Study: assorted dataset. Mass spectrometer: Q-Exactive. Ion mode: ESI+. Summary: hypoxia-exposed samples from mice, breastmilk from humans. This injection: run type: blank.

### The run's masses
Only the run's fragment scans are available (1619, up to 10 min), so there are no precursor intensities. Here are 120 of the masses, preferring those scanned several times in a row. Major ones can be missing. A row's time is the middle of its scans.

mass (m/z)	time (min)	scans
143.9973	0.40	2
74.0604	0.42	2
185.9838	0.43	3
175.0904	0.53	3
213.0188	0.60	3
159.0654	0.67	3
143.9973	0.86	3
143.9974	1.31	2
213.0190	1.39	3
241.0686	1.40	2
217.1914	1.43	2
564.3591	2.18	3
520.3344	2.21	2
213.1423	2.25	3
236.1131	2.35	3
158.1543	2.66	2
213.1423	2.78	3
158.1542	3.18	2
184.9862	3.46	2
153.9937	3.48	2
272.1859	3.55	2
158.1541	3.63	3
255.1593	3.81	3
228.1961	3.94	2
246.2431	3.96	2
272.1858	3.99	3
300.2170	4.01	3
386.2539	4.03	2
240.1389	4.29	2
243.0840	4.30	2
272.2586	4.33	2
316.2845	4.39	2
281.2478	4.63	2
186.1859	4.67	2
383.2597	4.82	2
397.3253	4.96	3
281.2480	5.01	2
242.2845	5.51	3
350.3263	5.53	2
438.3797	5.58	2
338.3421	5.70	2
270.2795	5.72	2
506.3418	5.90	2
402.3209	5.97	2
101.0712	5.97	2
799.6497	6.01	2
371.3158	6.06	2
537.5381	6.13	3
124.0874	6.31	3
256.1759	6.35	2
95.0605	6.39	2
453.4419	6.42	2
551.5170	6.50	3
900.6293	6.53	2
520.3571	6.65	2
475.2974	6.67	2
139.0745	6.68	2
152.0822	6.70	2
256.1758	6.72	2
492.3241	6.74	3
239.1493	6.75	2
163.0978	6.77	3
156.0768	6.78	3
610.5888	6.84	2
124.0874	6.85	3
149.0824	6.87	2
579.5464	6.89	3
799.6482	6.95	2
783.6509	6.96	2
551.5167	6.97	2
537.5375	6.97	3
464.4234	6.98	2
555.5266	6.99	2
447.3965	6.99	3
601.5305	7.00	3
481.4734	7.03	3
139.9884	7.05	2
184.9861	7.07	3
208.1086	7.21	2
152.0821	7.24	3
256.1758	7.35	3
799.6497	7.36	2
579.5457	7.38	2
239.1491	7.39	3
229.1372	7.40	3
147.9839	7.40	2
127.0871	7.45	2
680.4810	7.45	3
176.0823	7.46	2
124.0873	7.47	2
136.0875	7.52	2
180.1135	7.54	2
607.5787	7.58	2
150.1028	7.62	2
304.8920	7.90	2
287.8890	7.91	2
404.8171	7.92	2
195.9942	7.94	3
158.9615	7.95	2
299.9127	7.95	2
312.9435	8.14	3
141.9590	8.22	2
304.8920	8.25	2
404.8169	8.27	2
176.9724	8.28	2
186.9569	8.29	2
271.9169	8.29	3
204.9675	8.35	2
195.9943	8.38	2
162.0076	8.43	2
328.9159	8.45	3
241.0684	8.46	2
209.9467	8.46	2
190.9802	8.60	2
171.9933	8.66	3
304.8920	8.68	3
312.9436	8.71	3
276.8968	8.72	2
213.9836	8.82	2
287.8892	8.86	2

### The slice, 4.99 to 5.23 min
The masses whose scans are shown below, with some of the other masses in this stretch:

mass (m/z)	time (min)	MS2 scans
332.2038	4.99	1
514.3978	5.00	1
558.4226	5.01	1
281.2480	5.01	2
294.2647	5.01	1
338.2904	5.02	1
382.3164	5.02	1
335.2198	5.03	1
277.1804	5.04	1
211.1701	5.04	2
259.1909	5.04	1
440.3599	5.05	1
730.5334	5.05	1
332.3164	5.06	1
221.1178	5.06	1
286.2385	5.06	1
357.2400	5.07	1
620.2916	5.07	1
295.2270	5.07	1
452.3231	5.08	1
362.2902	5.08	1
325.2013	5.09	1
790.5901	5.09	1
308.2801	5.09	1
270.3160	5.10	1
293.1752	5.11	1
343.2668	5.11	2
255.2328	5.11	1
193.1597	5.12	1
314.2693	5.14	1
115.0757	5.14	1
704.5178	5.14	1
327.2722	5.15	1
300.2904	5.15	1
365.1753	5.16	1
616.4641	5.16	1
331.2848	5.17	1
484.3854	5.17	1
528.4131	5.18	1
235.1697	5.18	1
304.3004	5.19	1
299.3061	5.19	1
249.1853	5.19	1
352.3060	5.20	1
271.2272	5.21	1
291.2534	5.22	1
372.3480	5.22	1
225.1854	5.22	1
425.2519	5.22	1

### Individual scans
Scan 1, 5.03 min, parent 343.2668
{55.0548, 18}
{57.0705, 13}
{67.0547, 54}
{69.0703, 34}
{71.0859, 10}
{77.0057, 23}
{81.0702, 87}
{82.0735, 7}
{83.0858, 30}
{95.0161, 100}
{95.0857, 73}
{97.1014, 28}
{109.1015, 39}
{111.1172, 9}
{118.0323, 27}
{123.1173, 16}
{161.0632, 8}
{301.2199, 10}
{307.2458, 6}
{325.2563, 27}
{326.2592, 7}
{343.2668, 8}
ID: Precursor loses H2O to 325.2563, C3H6 to 301.2199. Assigned ions: 109.1015 C8H13+, 95.0857 C7H11+, 95.0161 C2H7O2S+, 81.0702 C6H9+, 69.0703 C5H9+, 67.0547 C5H7+. Best ion formula, uncertain: C20H39O2S+.
Chance of each structure for C20H38O2S [M+H]+:
  CCCCCC=CCC=CCCCCCCCCS(=O)CCO (in silico): 0.16
  none of these: 0.84

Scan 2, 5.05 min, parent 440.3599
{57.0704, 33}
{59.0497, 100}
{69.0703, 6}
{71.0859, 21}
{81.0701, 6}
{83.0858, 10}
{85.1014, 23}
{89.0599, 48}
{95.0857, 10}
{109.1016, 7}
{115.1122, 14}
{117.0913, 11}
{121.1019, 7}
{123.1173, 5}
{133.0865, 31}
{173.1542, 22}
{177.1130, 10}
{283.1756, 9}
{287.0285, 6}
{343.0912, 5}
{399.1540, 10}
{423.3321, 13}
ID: Likely formula C22H46O7 ([M+NH4]+, ion C22H50NO7+). Class: Organooxygen compounds.
Chance of each structure for C22H46O7 [M+NH4]+:
  CCCCCCCCCCOCCOCCOCCOCCOCCOCCO: 0.44
  CC(C)CCCCCCCOCCOCCOCCOCCOCCOCCO: 0.07
  none of these: 0.49

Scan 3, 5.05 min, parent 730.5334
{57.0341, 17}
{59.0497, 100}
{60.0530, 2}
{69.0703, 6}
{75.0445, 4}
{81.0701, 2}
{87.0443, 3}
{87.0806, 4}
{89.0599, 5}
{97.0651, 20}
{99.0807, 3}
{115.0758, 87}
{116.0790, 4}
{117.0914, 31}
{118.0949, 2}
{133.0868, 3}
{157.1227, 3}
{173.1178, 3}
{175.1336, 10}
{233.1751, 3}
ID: Likely formula C36H72O13 ([M+NH4]+, ion C36H76NO13+).
Chance of each structure for C36H72O13 [M+NH4]+:
  CC(O)COC(C)COC(C)COC(C)COC(C)COC(C)COC(C)COC(C)COC(C)COC(C)COC(C)COCC1CO1 (in silico): 0.11
  CC(CO)OCC(C)OCC(C)OCC(C)OCC(C)OCC(C)OCC(C)OCC(C)OCC(C)OCC(C)OCC(C)OCC1CO1 (in silico): 0.03
  none of these: 0.86

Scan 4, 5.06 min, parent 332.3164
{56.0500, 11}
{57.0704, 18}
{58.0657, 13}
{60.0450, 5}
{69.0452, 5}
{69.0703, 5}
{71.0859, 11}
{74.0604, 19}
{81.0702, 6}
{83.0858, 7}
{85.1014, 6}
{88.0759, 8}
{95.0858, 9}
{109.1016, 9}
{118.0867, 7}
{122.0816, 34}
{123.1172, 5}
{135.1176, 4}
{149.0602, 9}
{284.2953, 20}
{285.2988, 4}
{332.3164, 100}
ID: Best ion formula, uncertain: C19H42NO3+.

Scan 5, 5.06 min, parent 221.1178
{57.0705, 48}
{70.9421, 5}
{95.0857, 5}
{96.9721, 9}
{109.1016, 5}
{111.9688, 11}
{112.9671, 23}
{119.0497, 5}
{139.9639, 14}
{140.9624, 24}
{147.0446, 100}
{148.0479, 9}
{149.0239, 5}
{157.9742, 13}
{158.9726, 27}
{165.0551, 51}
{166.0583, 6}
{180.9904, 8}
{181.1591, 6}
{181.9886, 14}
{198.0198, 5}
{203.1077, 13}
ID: Precursor loses H2O to 203.1077, C4H8 to 165.0551. Likely formula C13H16O3 ([M+H]+, ion C13H17O3+).
Chance of each structure for C13H16O3 [M+H]+:
  3-(4-butoxyphenyl)prop-2-enoic acid, CCCCOc1ccc(C=CC(=O)O)cc1: 0.21
  butyl (E)-3-(4-hydroxyphenyl)prop-2-enoate, CCCCOC(=O)C=Cc1ccc(O)cc1: 0.08
  none of these: 0.71

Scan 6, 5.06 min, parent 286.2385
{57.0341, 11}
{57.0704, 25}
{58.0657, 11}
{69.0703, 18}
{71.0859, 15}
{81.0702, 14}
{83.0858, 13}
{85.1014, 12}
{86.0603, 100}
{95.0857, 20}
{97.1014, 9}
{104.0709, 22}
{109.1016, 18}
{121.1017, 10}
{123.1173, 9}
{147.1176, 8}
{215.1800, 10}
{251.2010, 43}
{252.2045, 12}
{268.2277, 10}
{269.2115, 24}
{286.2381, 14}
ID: Assigned product ions: 251.2010 C16H27O2+, 57.0704 C4H9+. Ion formula C16H32NO3+; adduct and structure open.

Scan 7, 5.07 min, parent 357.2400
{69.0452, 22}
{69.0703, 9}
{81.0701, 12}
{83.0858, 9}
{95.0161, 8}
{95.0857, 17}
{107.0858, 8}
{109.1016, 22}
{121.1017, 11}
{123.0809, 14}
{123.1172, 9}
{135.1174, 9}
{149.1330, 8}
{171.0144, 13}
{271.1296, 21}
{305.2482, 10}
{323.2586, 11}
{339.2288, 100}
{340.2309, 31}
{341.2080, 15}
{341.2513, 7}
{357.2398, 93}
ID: Precursor loses H2O to 339.2288. Fragments with one fitting formula: 123.0809 C8H11O+, 109.1016 C8H13+, 95.0857 C7H11+, 81.0701 C6H9+, 69.0452 C3H5N2+. No formula scored well. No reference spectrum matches.

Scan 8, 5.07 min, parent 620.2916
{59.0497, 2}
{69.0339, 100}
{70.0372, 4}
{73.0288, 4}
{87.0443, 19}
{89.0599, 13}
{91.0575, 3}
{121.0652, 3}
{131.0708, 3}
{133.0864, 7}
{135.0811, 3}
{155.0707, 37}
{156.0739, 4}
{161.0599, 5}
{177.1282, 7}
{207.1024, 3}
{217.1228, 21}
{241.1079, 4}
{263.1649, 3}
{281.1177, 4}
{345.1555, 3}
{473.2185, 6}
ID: Ranked ion formulas (unconfirmed): C28H46NO14+ 0.58. If right, neutral C28H42O14, [M+NH4]+. Under C28H46NO14+: fragments: 217.1228 C14H17O2+, 155.0707 C8H11O3+, 133.0864 C6H13O3+, 89.0599 C4H9O2+, 87.0443 C4H7O2+, 69.0339 C4H5O+. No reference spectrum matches.

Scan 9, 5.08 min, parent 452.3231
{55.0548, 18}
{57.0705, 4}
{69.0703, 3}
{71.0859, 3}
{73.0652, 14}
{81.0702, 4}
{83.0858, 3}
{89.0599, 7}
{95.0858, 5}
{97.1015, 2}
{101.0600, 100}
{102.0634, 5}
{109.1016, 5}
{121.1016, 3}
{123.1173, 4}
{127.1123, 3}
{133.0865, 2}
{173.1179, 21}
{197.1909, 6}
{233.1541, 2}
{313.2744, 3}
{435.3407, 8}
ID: Best ion formula, uncertain: C22H46NO8+. The call may need more than this one scan.
Chance of each structure for C22H42O8 [M+NH4]+:
  Bis[2-(2-butoxyethoxy)ethyl] hexandioate, CCCCOCCOCCOC(=O)CCCCC(=O)OCCOCCOCCCC: 0.34
  bis[2-[2-(2-methylpropoxy)ethoxy]ethyl] hexanedioate, CC(C)COCCOCCOC(=O)CCCCC(=O)OCCOCCOCC(C)C: 0.03
  none of these: 0.63

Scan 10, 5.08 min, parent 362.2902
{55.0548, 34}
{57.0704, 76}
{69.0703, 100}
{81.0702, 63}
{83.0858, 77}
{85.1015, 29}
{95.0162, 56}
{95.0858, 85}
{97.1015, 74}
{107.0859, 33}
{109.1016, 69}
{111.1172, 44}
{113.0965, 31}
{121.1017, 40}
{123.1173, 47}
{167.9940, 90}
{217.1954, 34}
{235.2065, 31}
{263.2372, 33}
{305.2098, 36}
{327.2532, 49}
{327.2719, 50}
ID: Peaks explained: 95.0858 C7H11+, 83.0858 C6H11+, 69.0703 C5H9+. Likely formula C19H36O5 ([M+NH4]+, ion C19H40NO5+).
Chance of each structure for C19H36O5 [M+NH4]+:
  bempedoic acid, CC(C)(CCCCCC(O)CCCCCC(C)(C)C(=O)O)C(=O)O: 0.17
  none of these: 0.83

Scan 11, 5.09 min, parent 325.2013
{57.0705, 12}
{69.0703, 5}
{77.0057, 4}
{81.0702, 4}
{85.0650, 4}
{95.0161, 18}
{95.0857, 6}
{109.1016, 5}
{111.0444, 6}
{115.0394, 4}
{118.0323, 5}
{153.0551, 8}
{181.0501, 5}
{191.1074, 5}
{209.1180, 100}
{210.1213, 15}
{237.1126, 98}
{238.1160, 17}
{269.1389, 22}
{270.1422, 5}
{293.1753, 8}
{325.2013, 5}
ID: Precursor loses C4H8 to 269.1389. Fragment formulas: 293.1753 C17H25O4+, 269.1389 C14H21O5+, 237.1126 C13H17O4+, 209.1180 C12H17O3+, 153.0551 C8H9O3+, 57.0705 C4H9+. Likely formula C18H28O5 ([M+H]+, ion C18H29O5+).

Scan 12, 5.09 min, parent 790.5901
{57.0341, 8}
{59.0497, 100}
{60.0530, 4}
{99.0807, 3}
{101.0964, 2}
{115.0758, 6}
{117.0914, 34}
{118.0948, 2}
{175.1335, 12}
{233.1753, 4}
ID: Assigned product ions: 117.0914 C6H13O2+, 59.0497 C3H7O+. Likely CC(O)COC(C)COC(C)COC(C)COC(C)COC(C)COC(C)COC(C)COC(C)COC(C)COC(C)COC(C)COC(C)CO (C39H80O14, [M+NH4]+). Class: Organooxygen compounds.
Chance of each structure for C39H80O14 [M+NH4]+:
  CC(O)COC(C)COC(C)COC(C)COC(C)COC(C)COC(C)COC(C)COC(C)COC(C)COC(C)COC(C)COC(C)CO: 0.77
  none of these: 0.23

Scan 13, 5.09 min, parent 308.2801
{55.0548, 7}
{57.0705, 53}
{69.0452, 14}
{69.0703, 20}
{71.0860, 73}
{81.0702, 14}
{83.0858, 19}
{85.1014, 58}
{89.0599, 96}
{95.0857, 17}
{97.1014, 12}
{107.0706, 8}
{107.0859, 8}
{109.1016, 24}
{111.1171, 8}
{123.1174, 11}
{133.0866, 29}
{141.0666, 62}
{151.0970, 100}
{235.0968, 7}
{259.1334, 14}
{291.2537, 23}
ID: Fragments: 151.0970 C6H15O4+, 71.0860 C5H11+. Likely formula C16H34O4 ([M+NH4]+, ion C16H38NO4+). Class: Organooxygen compounds.
Chance of each structure for C16H34O4 [M+NH4]+:
  2-[2-(2-decoxyethoxy)ethoxy]ethanol, CCCCCCCCCCOCCOCCOCCO: 0.32
  2-[2-[2-(7-methylnonoxy)ethoxy]ethoxy]ethanol, CCC(C)CCCCCCOCCOCCOCCO: 0.06
  2-[2-[2-(8-methylnonoxy)ethoxy]ethoxy]ethanol, CC(C)CCCCCCCOCCOCCOCCO: 0.05
  2-[2-[2-(3-methylnonoxy)ethoxy]ethoxy]ethanol, CCCCCCC(C)CCOCCOCCOCCO: 0.04
  2-[2-[2-(2-methylnonoxy)ethoxy]ethoxy]ethanol, CCCCCCCC(C)COCCOCCOCCO: 0.03
  none of these: 0.50

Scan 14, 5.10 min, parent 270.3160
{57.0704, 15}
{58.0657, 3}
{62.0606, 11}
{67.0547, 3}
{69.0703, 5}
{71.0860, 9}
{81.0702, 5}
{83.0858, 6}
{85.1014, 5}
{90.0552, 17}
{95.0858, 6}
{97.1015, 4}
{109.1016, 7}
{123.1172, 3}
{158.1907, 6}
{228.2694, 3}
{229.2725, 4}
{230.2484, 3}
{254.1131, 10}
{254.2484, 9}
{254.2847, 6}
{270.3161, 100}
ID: Precursor loses C3H6 to 228.2694. Best ion formula, uncertain: C18H40N+.

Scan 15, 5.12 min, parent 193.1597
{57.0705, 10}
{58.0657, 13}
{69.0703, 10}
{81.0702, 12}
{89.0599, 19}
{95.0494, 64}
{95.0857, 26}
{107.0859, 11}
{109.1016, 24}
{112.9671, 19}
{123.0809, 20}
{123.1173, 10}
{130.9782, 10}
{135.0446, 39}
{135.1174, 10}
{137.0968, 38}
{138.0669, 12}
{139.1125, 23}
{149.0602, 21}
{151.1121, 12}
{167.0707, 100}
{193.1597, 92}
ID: Precursor loses C3H6 to 151.1121, C4H8 to 137.0968. Best ion formula, uncertain: C13H21O+.
Chance of each structure for C13H20O [M+H]+:
  pseudoionone, CC(=O)C=CC=C(C)CCC=C(C)C: 0.25
  1-(2,6,6-trimethylcyclohex-3-en-1-yl)but-2-en-1-one, CC=CC(=O)C1C(C)C=CCC1(C)C: 0.12
  5,8-Megastigmadien-4-one, CC=CCC1=C(C)C(=O)CCC1(C)C: 0.08
  none of these: 0.55

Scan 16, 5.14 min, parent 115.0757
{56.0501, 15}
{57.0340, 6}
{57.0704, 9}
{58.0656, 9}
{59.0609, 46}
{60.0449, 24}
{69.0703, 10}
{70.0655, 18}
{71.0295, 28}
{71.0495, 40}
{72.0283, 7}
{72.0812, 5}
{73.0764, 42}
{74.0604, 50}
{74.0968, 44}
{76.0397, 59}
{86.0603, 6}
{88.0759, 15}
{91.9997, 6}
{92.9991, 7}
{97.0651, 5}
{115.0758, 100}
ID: Precursor loses CH2O2 to 69.0703. Fragments with one fitting formula: 74.0604 C3H8NO+, 73.0764 C3H9N2+, 71.0495 C4H7O+, 60.0449 C2H6NO+, 59.0609 C2H7N2+. No formula scored well. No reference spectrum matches.

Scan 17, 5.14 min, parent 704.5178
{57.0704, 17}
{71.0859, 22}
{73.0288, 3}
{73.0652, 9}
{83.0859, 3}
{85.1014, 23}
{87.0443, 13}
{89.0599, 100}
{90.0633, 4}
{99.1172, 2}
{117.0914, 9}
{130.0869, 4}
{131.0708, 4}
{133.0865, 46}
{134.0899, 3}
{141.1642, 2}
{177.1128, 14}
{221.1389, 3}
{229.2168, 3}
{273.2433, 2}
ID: Tentatively CCCCCCCCCCOCCOCCOCCOCCOCCOCCOCCOCCOCCOCCOCCOCCO or a related isomer (C34H70O13, [M+NH4]+). Class: Organooxygen compounds.

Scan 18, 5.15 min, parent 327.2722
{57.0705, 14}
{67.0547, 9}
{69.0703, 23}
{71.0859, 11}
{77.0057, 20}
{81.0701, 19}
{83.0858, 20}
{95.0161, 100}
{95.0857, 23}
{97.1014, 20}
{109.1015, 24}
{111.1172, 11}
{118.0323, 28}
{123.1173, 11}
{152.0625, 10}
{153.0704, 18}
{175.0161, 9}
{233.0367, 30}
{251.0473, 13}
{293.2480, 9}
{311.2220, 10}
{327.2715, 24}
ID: Fragments with one fitting formula: 109.1015 C8H13+, 97.1014 C7H13+, 95.0857 C7H11+, 83.0858 C6H11+, 69.0703 C5H9+. No formula scored well. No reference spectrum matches.

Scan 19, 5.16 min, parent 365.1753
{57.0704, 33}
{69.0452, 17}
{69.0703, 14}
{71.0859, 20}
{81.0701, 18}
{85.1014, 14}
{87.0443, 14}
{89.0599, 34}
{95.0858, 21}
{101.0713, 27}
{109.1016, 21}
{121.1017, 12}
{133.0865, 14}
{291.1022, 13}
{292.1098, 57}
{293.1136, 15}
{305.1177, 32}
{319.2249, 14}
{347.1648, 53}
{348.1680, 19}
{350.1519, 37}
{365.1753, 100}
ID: Precursor loses H2O to 347.1648. Fragments with one fitting formula: 109.1016 C8H13+, 101.0713 C4H9N2O+, 95.0858 C7H11+, 89.0599 C4H9O2+, 57.0704 C4H9+. Often a marker: 89.0599 (polyethylene glycol unit); isomers are possible. Ranked ion formulas (unconfirmed): C15H29N2O6S+ 0.09. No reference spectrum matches.

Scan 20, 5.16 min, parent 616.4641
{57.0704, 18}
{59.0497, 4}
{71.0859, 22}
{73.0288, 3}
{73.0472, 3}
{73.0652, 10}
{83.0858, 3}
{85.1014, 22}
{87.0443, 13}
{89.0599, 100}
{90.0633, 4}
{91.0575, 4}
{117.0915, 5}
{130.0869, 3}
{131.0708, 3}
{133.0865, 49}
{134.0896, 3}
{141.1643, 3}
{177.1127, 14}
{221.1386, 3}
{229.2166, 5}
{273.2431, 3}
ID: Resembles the [M+NH4]+ spectrum of Polidocanol (CCCCCCCCCCCCOCCOCCOCCOCCOCCOCCOCCOCCOCCO, m/z 600.4681); the precursor differs by +O. 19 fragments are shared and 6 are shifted. That gives C30H62O11 ([M+NH4]+). Probably an extra oxygen (hydroxylated or oxidized form); the site is not known. The scaffold is a hypothesis.

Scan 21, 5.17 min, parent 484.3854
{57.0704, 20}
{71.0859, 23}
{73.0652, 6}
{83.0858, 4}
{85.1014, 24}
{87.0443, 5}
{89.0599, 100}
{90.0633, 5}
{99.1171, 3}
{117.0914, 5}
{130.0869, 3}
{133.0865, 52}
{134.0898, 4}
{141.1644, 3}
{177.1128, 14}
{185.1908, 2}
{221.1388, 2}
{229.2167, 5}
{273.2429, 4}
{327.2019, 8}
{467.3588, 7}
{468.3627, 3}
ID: Assigned ions: 133.0865 C6H13O3+, 89.0599 C4H9O2+, 85.1014 C6H13+. Tentatively CCCCCCCCCCOCCOCCOCCOCCOCCOCCOCCO or a related isomer (C24H50O8, [M+NH4]+). Class: Organooxygen compounds.

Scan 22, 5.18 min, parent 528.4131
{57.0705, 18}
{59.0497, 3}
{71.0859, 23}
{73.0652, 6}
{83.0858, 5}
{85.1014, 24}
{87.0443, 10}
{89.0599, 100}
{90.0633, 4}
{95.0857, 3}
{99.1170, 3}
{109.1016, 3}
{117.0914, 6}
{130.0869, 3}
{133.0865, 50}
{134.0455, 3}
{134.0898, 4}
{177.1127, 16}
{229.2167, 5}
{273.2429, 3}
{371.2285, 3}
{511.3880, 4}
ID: Likely CCCCCCCCCCOCCOCCOCCOCCOCCOCCOCCOCCO or a close isomer (C26H54O9, [M+NH4]+). Class: Organooxygen compounds.

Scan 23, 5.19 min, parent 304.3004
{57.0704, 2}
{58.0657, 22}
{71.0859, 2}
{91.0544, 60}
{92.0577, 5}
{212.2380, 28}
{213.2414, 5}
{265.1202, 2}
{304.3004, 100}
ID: Fragment formulas: 212.2380 C14H30N+, 91.0544 C7H7+, 58.0657 C3H8N+. Ion formula C21H38N+; adduct and structure open. Class: Benzene and substituted derivatives.

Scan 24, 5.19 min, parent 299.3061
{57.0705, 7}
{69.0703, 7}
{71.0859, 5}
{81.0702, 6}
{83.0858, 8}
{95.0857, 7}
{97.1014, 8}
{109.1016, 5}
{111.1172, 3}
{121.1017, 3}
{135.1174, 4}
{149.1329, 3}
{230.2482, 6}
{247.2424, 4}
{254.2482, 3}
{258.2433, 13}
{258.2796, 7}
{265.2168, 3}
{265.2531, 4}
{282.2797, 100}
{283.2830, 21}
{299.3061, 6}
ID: Likely formula C18H38N2O ([M+H]+, ion C18H39N2O+).
Chance of each structure for C18H38N2O [M+H]+:
  CCCCCCCCCCCCCCC(=O)NCCCN (in silico): 0.05
  18-aminooctadecanamide, NCCCCCCCCCCCCCCCCCC(N)=O: 0.05
  none of these: 0.90

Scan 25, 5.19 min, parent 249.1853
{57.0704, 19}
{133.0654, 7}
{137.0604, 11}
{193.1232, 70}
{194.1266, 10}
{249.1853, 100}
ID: Fragments: 193.1232 C12H17O2+, 57.0704 C4H9+. Likely formula C16H24O2 ([M+H]+, ion C16H25O2+).
Chance of each structure for C16H24O2 [M+H]+:
  3',5'-Bis(tert-butyl)-4'-hydroxyacetophenone, CC(=O)c1cc(C(C)(C)C)c(O)c(C(C)(C)C)c1: 0.43
  1-(3,5-dibutyl-4-hydroxyphenyl)ethanone, CCCCc1cc(C(C)=O)cc(CCCC)c1O: 0.03
  none of these: 0.54

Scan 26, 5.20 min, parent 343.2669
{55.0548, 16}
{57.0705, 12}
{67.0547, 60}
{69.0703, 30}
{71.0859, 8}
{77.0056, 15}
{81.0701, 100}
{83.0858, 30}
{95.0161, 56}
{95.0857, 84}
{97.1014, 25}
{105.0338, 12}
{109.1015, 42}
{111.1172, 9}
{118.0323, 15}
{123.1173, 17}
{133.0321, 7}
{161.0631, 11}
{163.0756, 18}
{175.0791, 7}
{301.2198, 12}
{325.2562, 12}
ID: Precursor loses H2O to 325.2562, C3H6 to 301.2198. Best ion formula, uncertain: C20H39O2S+.
Chance of each structure for C20H38O2S [M+H]+:
  CCCCCC=CCC=CCCCCCCCCS(=O)CCO (in silico): 0.16
  none of these: 0.84

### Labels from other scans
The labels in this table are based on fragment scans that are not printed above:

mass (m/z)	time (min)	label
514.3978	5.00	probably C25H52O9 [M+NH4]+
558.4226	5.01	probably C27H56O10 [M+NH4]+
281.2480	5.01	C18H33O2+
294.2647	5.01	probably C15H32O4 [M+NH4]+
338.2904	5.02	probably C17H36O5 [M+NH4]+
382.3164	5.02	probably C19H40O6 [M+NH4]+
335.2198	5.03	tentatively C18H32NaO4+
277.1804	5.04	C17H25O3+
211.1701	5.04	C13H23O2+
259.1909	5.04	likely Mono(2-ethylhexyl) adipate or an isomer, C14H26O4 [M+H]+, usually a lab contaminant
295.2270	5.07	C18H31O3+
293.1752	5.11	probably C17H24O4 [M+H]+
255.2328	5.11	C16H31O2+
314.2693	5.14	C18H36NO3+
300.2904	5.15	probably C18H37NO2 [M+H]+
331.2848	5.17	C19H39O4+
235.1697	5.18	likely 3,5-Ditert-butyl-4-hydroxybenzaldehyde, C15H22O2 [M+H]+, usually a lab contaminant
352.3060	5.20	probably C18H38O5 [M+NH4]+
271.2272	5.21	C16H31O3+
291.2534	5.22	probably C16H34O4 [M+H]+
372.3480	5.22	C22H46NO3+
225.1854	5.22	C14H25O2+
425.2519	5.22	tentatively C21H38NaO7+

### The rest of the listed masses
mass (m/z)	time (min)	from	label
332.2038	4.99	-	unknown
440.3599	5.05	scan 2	probably C22H46O7 [M+NH4]+
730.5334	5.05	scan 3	probably C36H72O13 [M+NH4]+
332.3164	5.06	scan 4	tentatively C19H42NO3+
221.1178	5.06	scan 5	probably C13H16O3 [M+H]+
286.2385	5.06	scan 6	C16H32NO3+
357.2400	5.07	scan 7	unknown
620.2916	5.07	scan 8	unknown
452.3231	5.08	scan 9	tentatively C22H46NO8+
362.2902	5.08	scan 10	probably C19H36O5 [M+NH4]+
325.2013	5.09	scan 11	probably C18H28O5 [M+H]+
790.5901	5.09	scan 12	likely CC(O)COC(C)COC(C)COC(C)COC(C)COC(C)COC(C)COC(C)COC(C)COC(C)COC(C)COC(C)COC(C)CO, C39H80O14 [M+NH4]+, usually a lab contaminant
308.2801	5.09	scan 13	probably C16H34O4 [M+NH4]+
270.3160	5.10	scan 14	tentatively C18H40N+
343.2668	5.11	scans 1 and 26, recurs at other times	tentatively C20H39O2S+ (perhaps background, or a peak's tail)
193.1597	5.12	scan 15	tentatively C13H21O+
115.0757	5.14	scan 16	unknown
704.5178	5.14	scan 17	tentatively CCCCCCCCCCOCCOCCOCCOCCOCCOCCOCCOCCOCCOCCOCCOCCO or an isomer, C34H70O13 [M+NH4]+, usually a lab contaminant
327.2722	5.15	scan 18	unknown
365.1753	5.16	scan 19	unknown
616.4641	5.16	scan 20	probably C30H62O11 [M+NH4]+
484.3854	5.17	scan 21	tentatively CCCCCCCCCCOCCOCCOCCOCCOCCOCCOCCO or an isomer, C24H50O8 [M+NH4]+, usually a lab contaminant
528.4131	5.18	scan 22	likely CCCCCCCCCCOCCOCCOCCOCCOCCOCCOCCOCCO or an isomer, C26H54O9 [M+NH4]+, usually a lab contaminant
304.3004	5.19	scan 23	C21H38N+
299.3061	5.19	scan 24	probably C18H38N2O [M+H]+
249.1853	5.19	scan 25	probably C16H24O2 [M+H]+